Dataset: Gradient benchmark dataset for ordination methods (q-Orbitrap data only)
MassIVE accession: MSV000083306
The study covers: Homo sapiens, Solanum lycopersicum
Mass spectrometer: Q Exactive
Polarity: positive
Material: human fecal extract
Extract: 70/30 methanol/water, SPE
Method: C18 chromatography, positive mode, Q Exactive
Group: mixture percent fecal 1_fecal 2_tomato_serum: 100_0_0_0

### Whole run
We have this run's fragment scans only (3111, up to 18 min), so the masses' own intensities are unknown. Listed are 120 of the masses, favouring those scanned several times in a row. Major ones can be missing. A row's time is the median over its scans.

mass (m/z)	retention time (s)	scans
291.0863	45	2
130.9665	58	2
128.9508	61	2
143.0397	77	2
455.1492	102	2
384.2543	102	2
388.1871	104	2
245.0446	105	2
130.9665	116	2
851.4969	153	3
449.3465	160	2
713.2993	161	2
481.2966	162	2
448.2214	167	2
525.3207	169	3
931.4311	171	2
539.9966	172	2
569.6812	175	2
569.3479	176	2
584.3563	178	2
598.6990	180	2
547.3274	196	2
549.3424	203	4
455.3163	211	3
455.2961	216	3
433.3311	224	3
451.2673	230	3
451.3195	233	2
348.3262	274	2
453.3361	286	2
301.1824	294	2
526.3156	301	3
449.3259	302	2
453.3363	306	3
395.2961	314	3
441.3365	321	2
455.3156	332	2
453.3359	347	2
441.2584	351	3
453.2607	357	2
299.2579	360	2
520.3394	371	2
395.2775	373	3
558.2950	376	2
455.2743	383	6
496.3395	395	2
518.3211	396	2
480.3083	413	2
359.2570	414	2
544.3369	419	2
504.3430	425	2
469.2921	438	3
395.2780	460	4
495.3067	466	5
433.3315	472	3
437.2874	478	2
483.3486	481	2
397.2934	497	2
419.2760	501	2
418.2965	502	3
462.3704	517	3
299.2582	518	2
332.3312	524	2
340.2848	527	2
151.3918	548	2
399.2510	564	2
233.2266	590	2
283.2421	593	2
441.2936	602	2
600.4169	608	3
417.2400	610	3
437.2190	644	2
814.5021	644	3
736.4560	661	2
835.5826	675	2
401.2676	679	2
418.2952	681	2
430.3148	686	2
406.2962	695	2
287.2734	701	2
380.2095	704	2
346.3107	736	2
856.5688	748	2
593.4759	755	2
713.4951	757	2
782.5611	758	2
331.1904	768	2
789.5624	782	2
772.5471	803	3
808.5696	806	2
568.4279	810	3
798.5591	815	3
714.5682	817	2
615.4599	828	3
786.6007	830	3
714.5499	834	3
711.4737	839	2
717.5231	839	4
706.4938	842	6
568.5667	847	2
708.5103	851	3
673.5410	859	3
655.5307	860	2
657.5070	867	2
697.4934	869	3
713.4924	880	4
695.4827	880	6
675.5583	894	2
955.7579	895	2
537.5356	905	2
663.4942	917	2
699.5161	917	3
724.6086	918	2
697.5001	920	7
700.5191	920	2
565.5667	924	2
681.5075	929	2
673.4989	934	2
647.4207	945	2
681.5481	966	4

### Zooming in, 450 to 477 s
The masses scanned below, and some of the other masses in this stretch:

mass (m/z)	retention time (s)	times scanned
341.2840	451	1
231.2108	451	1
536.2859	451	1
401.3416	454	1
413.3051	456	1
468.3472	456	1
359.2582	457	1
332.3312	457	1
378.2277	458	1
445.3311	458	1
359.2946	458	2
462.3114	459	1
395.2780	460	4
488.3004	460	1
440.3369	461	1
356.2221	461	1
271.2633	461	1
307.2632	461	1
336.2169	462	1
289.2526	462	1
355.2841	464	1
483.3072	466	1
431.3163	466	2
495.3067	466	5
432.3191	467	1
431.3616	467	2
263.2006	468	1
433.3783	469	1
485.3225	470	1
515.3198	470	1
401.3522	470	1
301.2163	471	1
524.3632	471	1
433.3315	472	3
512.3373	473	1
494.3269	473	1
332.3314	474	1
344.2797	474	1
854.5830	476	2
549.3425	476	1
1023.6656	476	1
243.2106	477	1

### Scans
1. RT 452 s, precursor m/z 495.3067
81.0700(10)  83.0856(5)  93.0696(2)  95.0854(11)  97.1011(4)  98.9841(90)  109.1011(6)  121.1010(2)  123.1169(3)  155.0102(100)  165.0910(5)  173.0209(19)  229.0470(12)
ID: Likely formula C24H47O8P ([M+H]+, ion C24H48O8P+). Likely class: Glycerophospholipids.
Fragment ions: m/z 229.0470 C6H14O7P+ | m/z 173.0209 C3H10O6P+ | m/z 165.0910 C10H13O2+ | m/z 155.0102 C3H8O5P+ | m/z 109.1011 C8H13+ | m/z 98.9841 H4O4P+ | m/z 97.1011 C7H13+ | m/z 95.0854 C7H11+ | m/z 83.0856 C6H11+ | m/z 81.0700 C6H9+

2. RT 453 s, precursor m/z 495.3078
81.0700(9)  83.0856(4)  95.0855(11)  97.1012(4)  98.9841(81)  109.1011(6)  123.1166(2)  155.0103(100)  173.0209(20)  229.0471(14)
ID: Likely formula C24H47O8P ([M+H]+, ion C24H48O8P+). Likely class: Glycerophospholipids.
Fragment ions: m/z 229.0471 C6H14O7P+ | m/z 173.0209 C3H10O6P+ | m/z 155.0103 C3H8O5P+ | m/z 109.1011 C8H13+ | m/z 98.9841 H4O4P+ | m/z 95.0855 C7H11+ | m/z 83.0856 C6H11+ | m/z 81.0700 C6H9+

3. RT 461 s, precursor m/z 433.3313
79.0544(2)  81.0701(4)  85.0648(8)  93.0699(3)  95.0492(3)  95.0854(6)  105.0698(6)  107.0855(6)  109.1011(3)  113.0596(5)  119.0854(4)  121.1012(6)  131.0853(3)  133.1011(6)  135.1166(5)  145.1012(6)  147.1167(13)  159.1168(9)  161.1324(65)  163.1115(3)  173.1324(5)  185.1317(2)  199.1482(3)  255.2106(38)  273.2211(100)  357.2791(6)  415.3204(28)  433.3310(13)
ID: Tentatively Barbourgenin, CC1C2C(CC3C4CCC5CC(O)CCC5(C)C4CCC32C)OC12CCC(CO)CO2 or a related isomer (C27H44O4, [M+H]+).
Fragment ions: m/z 433.3310 C27H45O4+ precursor | m/z 415.3204 C27H43O3+ loss of H2O | m/z 357.2791 C24H37O2+ loss of C3H8O2 | m/z 273.2211 C19H29O+ | m/z 255.2106 C19H27+ | m/z 173.1324 C13H17+ | m/z 161.1324 C12H17+ | m/z 159.1168 C12H15+ | m/z 147.1167 C11H15+ | m/z 145.1012 C11H13+ | m/z 119.0854 C9H11+ | m/z 113.0596 C6H9O2+ | m/z 107.0855 C8H11+ | m/z 105.0698 C8H9+ | m/z 95.0854 C7H11+ | m/z 85.0648 C5H9O+ | m/z 81.0701 C6H9+

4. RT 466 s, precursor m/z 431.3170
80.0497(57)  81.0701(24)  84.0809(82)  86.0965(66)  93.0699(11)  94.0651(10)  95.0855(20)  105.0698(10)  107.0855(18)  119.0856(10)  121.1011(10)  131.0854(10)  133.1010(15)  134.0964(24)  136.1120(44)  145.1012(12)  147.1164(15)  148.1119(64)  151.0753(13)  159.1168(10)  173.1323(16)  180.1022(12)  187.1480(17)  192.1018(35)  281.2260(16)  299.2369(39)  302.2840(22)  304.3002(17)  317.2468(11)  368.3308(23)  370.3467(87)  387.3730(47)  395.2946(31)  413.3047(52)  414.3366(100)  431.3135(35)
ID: Mass differences fit 2 H2O to 395.2946. Small ions: 173.1323 C13H17+, 159.1168 C12H15+, 148.1119 C10H14N+, 147.1164 C11H15+, 145.1012 C11H13+, 136.1120 C9H14N+, 134.0964 C9H12N+, 131.0854 C10H11+, 119.0856 C9H11+, 107.0855 C8H11+, 105.0698 C8H9+, 95.0855 C7H11+, 94.0651 C6H8N+, 93.0699 C7H9+, 86.0965 C5H12N+, 84.0809 C5H10N+, 81.0701 C6H9+, 80.0497 C5H6N+. Commonly read as 86.0965 (leucine or isoleucine immonium), 84.0809 (lysine or pipecolate immonium), though other structures fit.

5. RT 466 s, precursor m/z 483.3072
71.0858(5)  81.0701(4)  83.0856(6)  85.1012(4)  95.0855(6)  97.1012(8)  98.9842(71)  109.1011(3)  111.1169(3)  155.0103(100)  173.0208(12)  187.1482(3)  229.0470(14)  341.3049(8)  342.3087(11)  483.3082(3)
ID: A weak lead: LPG O-17:1, C23H47O8P, [M+H]+.
Fragment ions: m/z 483.3082 C23H48O8P+ precursor | m/z 341.3049 C21H41O3+ | m/z 229.0470 C6H14O7P+ | m/z 173.0208 C3H10O6P+ | m/z 155.0103 C3H8O5P+ | m/z 98.9842 H4O4P+ | m/z 97.1012 C7H13+ | m/z 95.0855 C7H11+ | m/z 83.0856 C6H11+ | m/z 71.0858 C5H11+

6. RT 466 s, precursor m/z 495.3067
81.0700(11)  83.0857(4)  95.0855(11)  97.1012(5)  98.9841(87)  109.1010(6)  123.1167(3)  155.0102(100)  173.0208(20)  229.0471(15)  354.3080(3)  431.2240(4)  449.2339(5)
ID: Likely formula C24H47O8P ([M+H]+, ion C24H48O8P+). Likely class: Glycerophospholipids.
Fragment ions: m/z 229.0471 C6H14O7P+ | m/z 173.0208 C3H10O6P+ | m/z 155.0102 C3H8O5P+ | m/z 109.1010 C8H13+ | m/z 98.9841 H4O4P+ | m/z 97.1012 C7H13+ | m/z 95.0855 C7H11+ | m/z 83.0857 C6H11+ | m/z 81.0700 C6H9+

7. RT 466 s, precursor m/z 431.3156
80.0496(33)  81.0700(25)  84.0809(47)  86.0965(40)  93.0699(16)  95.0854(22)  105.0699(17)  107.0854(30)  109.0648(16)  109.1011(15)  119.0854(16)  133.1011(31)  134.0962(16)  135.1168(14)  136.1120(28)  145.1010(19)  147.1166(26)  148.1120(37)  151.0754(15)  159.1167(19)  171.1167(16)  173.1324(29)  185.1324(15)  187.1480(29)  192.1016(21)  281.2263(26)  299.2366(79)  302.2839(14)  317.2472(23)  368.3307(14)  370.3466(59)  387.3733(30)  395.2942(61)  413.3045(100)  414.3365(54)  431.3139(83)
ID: Mass differences fit H2O to 413.3045, 2 H2O to 395.2942. Small ions: 173.1324 C13H17+, 171.1167 C13H15+, 159.1167 C12H15+, 151.0754 C9H11O2+, 148.1120 C10H14N+, 147.1166 C11H15+, 145.1010 C11H13+, 136.1120 C9H14N+, 134.0962 C9H12N+, 119.0854 C9H11+, 109.1011 C8H13+, 109.0648 C7H9O+, 107.0854 C8H11+, 105.0699 C8H9+, 95.0854 C7H11+, 93.0699 C7H9+, 86.0965 C5H12N+, 84.0809 C5H10N+, 81.0700 C6H9+, 80.0496 C5H6N+. Commonly read as 86.0965 (leucine or isoleucine immonium), 84.0809 (lysine or pipecolate immonium), though other structures fit.

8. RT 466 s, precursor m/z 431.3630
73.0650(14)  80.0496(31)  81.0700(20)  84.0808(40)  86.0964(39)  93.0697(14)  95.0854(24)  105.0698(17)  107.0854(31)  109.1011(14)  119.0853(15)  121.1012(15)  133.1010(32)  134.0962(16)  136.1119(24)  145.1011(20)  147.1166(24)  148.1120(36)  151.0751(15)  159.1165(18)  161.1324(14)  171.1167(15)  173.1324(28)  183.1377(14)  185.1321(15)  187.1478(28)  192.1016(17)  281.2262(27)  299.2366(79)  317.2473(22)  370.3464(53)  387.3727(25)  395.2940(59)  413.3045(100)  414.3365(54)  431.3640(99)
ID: Mass differences fit NH3 to 414.3365, CO2 to 387.3727. Small ions: 173.1324 C13H17+, 171.1167 C13H15+, 161.1324 C12H17+, 159.1165 C12H15+, 148.1120 C10H14N+, 147.1166 C11H15+, 145.1011 C11H13+, 136.1119 C9H14N+, 134.0962 C9H12N+, 119.0853 C9H11+, 109.1011 C8H13+, 107.0854 C8H11+, 105.0698 C8H9+, 95.0854 C7H11+, 93.0697 C7H9+, 86.0964 C5H12N+, 84.0808 C5H10N+, 81.0700 C6H9+, 80.0496 C5H6N+, 73.0650 C4H9O+. Commonly read as 86.0964 (leucine or isoleucine immonium), 84.0808 (lysine or pipecolate immonium), though other structures fit.

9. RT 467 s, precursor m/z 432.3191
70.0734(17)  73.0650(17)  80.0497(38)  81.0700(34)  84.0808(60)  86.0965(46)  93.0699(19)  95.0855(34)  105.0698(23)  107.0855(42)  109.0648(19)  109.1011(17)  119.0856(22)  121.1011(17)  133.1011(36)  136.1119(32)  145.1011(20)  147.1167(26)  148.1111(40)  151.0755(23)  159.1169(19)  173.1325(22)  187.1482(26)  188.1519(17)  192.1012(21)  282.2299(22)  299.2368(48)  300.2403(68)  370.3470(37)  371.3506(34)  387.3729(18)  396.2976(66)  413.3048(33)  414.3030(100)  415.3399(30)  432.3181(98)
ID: Mass differences fit 2 H2O to 396.2976. Small ions: 173.1325 C13H17+, 159.1169 C12H15+, 151.0755 C9H11O2+, 147.1167 C11H15+, 145.1011 C11H13+, 136.1119 C9H14N+, 119.0856 C9H11+, 109.1011 C8H13+, 109.0648 C7H9O+, 107.0855 C8H11+, 105.0698 C8H9+, 95.0855 C7H11+, 93.0699 C7H9+, 86.0965 C5H12N+, 84.0808 C5H10N+, 81.0700 C6H9+, 80.0497 C5H6N+, 73.0650 C4H9O+. Commonly read as 86.0965 (leucine or isoleucine immonium), 84.0808 (lysine or pipecolate immonium), though other structures fit.

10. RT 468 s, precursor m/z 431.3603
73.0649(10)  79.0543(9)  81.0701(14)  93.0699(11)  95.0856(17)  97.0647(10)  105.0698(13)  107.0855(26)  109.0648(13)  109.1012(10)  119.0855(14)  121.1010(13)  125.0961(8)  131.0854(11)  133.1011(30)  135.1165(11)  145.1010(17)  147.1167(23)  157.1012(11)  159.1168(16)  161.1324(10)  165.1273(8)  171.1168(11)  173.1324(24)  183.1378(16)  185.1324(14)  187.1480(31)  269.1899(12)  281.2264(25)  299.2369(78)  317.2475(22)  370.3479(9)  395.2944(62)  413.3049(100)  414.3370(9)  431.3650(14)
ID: Small ions: 173.1324 C13H17+, 171.1168 C13H15+, 165.1273 C11H17O+, 161.1324 C12H17+, 159.1168 C12H15+, 157.1012 C12H13+, 147.1167 C11H15+, 145.1010 C11H13+, 131.0854 C10H11+, 125.0961 C8H13O+, 119.0855 C9H11+, 109.1012 C8H13+, 109.0648 C7H9O+, 107.0855 C8H11+, 105.0698 C8H9+, 97.0647 C6H9O+, 95.0856 C7H11+, 93.0699 C7H9+, 81.0701 C6H9+, 79.0543 C6H7+, 73.0649 C4H9O+.

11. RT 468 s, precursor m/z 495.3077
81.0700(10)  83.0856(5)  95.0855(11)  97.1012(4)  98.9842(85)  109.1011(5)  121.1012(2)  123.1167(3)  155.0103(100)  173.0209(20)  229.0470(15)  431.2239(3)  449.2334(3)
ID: Likely formula C24H47O8P ([M+H]+, ion C24H48O8P+). Likely class: Glycerophospholipids.
Fragment ions: m/z 229.0470 C6H14O7P+ | m/z 173.0209 C3H10O6P+ | m/z 155.0103 C3H8O5P+ | m/z 109.1011 C8H13+ | m/z 98.9842 H4O4P+ | m/z 97.1012 C7H13+ | m/z 95.0855 C7H11+ | m/z 83.0856 C6H11+ | m/z 81.0700 C6H9+

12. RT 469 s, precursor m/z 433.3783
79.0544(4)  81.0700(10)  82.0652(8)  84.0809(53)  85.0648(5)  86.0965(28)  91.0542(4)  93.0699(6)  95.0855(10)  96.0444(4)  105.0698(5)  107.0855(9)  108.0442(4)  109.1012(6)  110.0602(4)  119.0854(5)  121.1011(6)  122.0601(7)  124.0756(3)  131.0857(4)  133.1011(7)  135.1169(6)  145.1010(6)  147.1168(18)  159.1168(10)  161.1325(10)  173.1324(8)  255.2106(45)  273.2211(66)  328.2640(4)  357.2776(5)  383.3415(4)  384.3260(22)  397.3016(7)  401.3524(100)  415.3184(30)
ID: Mass differences fit CH4O to 401.3524. Small ions: 173.1324 C13H17+, 161.1325 C12H17+, 159.1168 C12H15+, 147.1168 C11H15+, 145.1010 C11H13+, 122.0601 C7H8NO+, 109.1012 C8H13+, 107.0855 C8H11+, 105.0698 C8H9+, 95.0855 C7H11+, 93.0699 C7H9+, 86.0965 C5H12N+, 84.0809 C5H10N+, 82.0652 C5H8N+, 81.0700 C6H9+. Commonly read as 86.0965 (leucine or isoleucine immonium), 84.0809 (lysine or pipecolate immonium), though other structures fit. Candidate ion formulas, none certain: C27H49N2O2+ 0.38.

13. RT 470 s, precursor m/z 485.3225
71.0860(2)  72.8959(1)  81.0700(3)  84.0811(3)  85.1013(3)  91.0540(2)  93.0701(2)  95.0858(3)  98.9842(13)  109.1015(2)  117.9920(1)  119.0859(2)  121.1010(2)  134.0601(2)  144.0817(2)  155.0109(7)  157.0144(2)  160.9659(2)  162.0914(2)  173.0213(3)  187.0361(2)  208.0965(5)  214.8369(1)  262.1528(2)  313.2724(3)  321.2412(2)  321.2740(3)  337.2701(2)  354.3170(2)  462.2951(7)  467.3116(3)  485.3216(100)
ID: Mass differences fit H2O to 467.3116. Small ions: 119.0859 C9H11+, 109.1015 C8H13+, 95.0858 C7H11+, 93.0701 C7H9+, 91.0540 C7H7+, 85.1013 C6H13+, 84.0811 C5H10N+, 81.0700 C6H9+, 71.0860 C5H11+. Commonly read as 84.0811 (lysine or pipecolate immonium), though other structures fit.

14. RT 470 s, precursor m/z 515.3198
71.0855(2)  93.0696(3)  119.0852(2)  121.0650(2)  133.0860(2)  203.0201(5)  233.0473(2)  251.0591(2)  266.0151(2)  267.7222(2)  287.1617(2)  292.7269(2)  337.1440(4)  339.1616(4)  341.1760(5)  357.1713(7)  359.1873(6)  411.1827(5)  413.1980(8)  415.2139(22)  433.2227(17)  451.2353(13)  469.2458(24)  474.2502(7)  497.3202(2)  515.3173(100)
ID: Small ions: 121.0650 C8H9O+, 119.0852 C9H11+, 93.0696 C7H9+, 71.0855 C5H11+.

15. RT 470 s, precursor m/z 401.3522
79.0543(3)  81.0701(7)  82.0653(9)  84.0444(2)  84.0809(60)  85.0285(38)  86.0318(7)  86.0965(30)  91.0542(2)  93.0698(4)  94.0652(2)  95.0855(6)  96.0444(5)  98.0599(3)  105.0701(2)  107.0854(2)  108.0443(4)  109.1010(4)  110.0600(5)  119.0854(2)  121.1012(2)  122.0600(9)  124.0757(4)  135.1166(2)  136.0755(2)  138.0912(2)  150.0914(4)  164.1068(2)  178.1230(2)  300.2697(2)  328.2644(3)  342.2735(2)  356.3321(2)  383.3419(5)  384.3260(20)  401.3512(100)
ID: Tentative composition C26H45N2O+.
Fragment ions: m/z 401.3512 C26H45N2O+ precursor | m/z 384.3260 C26H42NO+ loss of NH3 | m/z 383.3419 C26H43N2+ loss of H2O | m/z 328.2644 C22H34NO+ loss of C4H11N | m/z 150.0914 C9H12NO+ | m/z 124.0757 C7H10NO+ | m/z 122.0600 C7H8NO+ | m/z 110.0600 C6H8NO+ | m/z 109.1010 C8H13+ | m/z 108.0443 C6H6NO+ | m/z 107.0854 C8H11+ | m/z 105.0701 C8H9+ | m/z 98.0599 C5H8NO+ | m/z 96.0444 C5H6NO+ | m/z 95.0855 C7H11+ | m/z 93.0698 C7H9+ | m/z 86.0965 C5H12N+ | m/z 84.0809 C5H10N+ | m/z 82.0653 C5H8N+ | m/z 81.0701 C6H9+ | m/z 79.0543 C6H7+

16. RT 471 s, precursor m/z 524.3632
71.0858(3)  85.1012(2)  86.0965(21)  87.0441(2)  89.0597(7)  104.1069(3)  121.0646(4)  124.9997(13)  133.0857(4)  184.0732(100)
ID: Small ions: 89.0597 C4H9O2+, 86.0965 C5H12N+. Candidate ion formulas, none certain: C26H56NO5P2+ 0.16.

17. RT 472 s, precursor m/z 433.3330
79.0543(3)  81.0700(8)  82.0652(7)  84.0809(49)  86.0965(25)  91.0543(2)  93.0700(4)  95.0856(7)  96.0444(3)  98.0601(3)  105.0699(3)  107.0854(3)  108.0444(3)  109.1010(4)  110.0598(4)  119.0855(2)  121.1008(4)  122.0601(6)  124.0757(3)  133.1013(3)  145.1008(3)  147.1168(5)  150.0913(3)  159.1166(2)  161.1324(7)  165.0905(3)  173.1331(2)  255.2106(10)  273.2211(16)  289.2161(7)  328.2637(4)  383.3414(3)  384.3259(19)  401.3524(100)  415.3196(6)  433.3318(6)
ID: Small ions: 161.1324 C12H17+, 147.1168 C11H15+, 122.0601 C7H8NO+, 95.0856 C7H11+, 86.0965 C5H12N+, 84.0809 C5H10N+, 82.0652 C5H8N+, 81.0700 C6H9+. Commonly read as 86.0965 (leucine or isoleucine immonium), 84.0809 (lysine or pipecolate immonium), though other structures fit.

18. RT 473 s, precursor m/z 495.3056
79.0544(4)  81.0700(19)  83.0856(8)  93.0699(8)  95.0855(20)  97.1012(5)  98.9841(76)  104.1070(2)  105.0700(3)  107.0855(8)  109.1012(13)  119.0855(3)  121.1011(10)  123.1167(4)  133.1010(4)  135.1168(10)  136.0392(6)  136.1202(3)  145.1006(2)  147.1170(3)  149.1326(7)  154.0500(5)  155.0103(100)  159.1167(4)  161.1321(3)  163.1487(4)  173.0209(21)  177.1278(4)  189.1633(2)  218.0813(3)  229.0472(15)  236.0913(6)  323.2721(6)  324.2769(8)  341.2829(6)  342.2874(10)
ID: Likely formula C24H47O8P ([M+H]+, ion C24H48O8P+). Likely class: Glycerophospholipids.
Fragment ions: m/z 229.0472 C6H14O7P+ | m/z 173.0209 C3H10O6P+ | m/z 159.1167 C12H15+ | m/z 155.0103 C3H8O5P+ | m/z 149.1326 C11H17+ | m/z 109.1012 C8H13+ | m/z 107.0855 C8H11+ | m/z 98.9841 H4O4P+ | m/z 97.1012 C7H13+ | m/z 95.0855 C7H11+ | m/z 93.0699 C7H9+ | m/z 83.0856 C6H11+ | m/z 81.0700 C6H9+ | m/z 79.0544 C6H7+

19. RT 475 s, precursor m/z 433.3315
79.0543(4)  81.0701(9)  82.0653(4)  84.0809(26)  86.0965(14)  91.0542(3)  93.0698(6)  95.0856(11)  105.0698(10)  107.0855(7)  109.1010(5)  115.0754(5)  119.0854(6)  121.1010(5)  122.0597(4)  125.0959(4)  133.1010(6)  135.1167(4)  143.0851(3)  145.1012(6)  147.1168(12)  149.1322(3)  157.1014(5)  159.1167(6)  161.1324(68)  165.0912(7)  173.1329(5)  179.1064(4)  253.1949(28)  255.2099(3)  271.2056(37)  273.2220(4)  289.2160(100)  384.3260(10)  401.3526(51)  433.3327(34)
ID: Small ions: 165.0912 C10H13O2+, 161.1324 C12H17+, 159.1167 C12H15+, 147.1168 C11H15+, 145.1012 C11H13+, 119.0854 C9H11+, 115.0754 C6H11O2+, 107.0855 C8H11+, 105.0698 C8H9+, 95.0856 C7H11+, 93.0698 C7H9+, 86.0965 C5H12N+, 84.0809 C5H10N+, 81.0701 C6H9+. Commonly read as 84.0809 (lysine or pipecolate immonium), though other structures fit.

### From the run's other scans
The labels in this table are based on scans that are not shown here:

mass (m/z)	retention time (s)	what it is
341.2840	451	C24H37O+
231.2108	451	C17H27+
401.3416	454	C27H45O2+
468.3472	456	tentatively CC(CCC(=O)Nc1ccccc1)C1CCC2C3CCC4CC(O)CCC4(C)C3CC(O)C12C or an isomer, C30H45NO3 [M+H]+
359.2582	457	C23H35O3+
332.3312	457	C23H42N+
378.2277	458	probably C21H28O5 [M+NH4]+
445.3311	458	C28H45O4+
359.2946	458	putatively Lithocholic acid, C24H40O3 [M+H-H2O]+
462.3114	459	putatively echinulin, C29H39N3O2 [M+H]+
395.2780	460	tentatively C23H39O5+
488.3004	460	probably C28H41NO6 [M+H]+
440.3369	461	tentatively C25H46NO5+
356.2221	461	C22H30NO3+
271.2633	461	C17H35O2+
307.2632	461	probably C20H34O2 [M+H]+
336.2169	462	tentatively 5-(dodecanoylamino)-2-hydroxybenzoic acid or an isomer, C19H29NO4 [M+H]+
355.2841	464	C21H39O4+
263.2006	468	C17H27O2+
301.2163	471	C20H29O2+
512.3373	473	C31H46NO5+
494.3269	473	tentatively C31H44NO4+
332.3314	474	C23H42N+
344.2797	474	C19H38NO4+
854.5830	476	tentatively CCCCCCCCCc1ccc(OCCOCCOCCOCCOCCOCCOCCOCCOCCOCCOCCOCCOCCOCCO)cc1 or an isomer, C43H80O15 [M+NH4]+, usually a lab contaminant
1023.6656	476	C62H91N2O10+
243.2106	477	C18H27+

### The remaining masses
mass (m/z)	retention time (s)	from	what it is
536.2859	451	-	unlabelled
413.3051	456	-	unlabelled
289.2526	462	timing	probably [M+H-H2O]+ of the molecule that gives 307.2632 (C20H34O2)
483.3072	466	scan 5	tentatively LPG O-17:1, C23H47O8P [M+H]+
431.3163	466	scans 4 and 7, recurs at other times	unlabelled (perhaps background, or a peak's tail)
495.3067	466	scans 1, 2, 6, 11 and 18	probably C24H47O8P [M+H]+
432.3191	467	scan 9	unlabelled
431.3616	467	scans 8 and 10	unlabelled
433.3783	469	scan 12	unlabelled
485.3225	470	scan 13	unlabelled
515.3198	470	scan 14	unlabelled
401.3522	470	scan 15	tentatively C26H45N2O+
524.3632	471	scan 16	unlabelled
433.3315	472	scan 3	tentatively Barbourgenin or an isomer, C27H44O4 [M+H]+
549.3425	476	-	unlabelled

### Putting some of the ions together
- At 461 s, 2 masses probably come from one molecule, C20H34O2: 307.2632 [M+H]+ and 289.2526 [M+H-H2O]+.